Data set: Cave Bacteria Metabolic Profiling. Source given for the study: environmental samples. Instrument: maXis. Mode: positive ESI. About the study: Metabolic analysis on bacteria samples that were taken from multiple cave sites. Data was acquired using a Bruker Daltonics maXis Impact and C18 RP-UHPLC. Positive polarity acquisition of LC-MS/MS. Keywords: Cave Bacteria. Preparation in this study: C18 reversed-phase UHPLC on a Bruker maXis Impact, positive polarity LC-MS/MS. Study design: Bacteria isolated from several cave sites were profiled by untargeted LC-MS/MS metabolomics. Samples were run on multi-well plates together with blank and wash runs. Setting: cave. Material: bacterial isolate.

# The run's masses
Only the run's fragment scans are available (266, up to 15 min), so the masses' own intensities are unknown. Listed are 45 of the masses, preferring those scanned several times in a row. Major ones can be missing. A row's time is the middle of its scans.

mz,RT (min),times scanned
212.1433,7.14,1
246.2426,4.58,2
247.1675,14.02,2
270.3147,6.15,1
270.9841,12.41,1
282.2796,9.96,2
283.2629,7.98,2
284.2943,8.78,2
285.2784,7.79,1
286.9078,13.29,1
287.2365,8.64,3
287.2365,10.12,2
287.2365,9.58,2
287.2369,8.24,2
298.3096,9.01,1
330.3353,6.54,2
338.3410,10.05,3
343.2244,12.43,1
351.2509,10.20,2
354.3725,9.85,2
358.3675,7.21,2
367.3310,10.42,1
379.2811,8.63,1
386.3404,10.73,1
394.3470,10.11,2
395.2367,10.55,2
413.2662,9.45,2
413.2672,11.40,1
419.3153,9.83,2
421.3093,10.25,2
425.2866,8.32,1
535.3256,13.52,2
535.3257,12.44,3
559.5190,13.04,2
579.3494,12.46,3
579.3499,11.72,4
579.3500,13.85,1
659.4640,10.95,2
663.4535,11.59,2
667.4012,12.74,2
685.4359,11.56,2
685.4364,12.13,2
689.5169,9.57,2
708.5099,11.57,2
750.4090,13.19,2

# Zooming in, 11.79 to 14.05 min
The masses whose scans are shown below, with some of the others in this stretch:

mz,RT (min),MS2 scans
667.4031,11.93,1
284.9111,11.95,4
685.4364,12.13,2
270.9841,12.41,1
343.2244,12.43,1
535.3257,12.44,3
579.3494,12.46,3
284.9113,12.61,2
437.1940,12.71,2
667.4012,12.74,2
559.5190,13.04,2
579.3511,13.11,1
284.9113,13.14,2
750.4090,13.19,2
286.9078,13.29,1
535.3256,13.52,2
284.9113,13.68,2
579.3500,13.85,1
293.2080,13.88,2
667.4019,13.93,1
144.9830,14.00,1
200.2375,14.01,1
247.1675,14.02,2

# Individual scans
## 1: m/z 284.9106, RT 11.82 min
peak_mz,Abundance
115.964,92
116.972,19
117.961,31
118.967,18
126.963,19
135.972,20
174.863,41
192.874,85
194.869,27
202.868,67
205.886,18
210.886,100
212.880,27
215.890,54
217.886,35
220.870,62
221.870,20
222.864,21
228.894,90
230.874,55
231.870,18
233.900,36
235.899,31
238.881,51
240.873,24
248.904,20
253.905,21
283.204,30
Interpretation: Likely inorganic or metal-containing ion.

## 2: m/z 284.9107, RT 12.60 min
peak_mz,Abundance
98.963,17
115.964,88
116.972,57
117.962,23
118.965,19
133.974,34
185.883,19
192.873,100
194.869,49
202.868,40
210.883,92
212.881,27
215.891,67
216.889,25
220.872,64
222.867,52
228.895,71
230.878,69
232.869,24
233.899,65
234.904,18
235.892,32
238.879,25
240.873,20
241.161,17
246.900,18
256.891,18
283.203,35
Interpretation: Likely inorganic or metal-containing ion.

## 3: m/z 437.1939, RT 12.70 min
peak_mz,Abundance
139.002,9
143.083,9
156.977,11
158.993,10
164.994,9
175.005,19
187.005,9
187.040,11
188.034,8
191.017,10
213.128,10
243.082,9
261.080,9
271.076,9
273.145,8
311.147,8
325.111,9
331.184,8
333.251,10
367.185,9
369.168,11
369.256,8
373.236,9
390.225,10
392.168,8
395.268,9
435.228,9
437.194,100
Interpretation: Ion formula probably C24H30NaO6+.

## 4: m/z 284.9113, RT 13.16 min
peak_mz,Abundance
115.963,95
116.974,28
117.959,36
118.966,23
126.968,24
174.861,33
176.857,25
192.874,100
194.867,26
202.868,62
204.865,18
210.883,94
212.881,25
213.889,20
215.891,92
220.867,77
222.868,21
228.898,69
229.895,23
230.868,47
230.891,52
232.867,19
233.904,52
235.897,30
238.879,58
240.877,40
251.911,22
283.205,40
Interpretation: Likely inorganic or metal-containing ion.

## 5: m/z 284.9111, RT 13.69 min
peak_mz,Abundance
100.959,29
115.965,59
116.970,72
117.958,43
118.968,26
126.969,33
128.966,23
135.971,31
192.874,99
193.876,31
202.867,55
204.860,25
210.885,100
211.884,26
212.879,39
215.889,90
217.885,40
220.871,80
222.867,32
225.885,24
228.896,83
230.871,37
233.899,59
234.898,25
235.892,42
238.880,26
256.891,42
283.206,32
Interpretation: Likely inorganic or metal-containing ion. A better scan would help confirm this.

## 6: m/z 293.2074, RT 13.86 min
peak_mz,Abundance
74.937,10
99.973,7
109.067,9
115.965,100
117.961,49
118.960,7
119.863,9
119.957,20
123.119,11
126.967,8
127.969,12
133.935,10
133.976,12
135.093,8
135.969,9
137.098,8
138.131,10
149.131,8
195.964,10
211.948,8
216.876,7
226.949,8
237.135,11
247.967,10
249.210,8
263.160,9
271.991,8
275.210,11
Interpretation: Small ions: 123.119 C9H15+.

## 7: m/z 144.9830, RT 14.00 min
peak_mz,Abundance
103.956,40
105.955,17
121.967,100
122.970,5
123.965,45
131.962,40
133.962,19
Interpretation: Likely inorganic or metal-containing ion.

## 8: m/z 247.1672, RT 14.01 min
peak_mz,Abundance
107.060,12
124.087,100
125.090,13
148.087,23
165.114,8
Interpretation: Ion formula probably C12H19N6+.
Peak assignments:
  107.060 C6H7N2+
  124.087 C6H10N3+
  148.087 C8H10N3+
  165.114 C8H13N4+

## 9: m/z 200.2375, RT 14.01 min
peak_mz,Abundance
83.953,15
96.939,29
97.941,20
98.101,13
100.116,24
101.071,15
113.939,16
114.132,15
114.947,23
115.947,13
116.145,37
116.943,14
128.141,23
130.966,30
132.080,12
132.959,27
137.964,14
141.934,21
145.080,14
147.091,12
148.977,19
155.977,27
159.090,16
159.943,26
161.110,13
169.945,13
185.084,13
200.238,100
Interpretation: Ion formula probably C13H30N+. Some main peaks are unassigned, so the spectrum may be mixed.

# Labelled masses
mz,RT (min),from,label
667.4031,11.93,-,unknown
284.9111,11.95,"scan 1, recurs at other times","probably an inorganic or metal-containing ion (perhaps background, or a peak's tail)"
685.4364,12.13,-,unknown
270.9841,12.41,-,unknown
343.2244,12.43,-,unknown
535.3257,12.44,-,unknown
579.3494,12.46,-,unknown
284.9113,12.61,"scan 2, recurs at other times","probably an inorganic or metal-containing ion (perhaps background, or a peak's tail)"
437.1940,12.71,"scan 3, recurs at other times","tentatively C24H30NaO6+ (perhaps background, or a peak's tail)"
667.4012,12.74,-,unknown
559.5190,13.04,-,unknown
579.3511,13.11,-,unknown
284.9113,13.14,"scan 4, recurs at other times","probably an inorganic or metal-containing ion (perhaps background, or a peak's tail)"
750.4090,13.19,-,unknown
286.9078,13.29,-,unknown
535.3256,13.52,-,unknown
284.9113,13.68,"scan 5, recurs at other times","probably an inorganic or metal-containing ion (perhaps background, or a peak's tail)"
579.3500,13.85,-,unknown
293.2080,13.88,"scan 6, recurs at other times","unknown (perhaps background, or a peak's tail)"
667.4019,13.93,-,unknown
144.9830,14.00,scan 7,probably an inorganic or metal-containing ion
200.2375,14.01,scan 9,tentatively C13H30N+ (the spectrum may be mixed)
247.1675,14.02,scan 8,tentatively C12H19N6+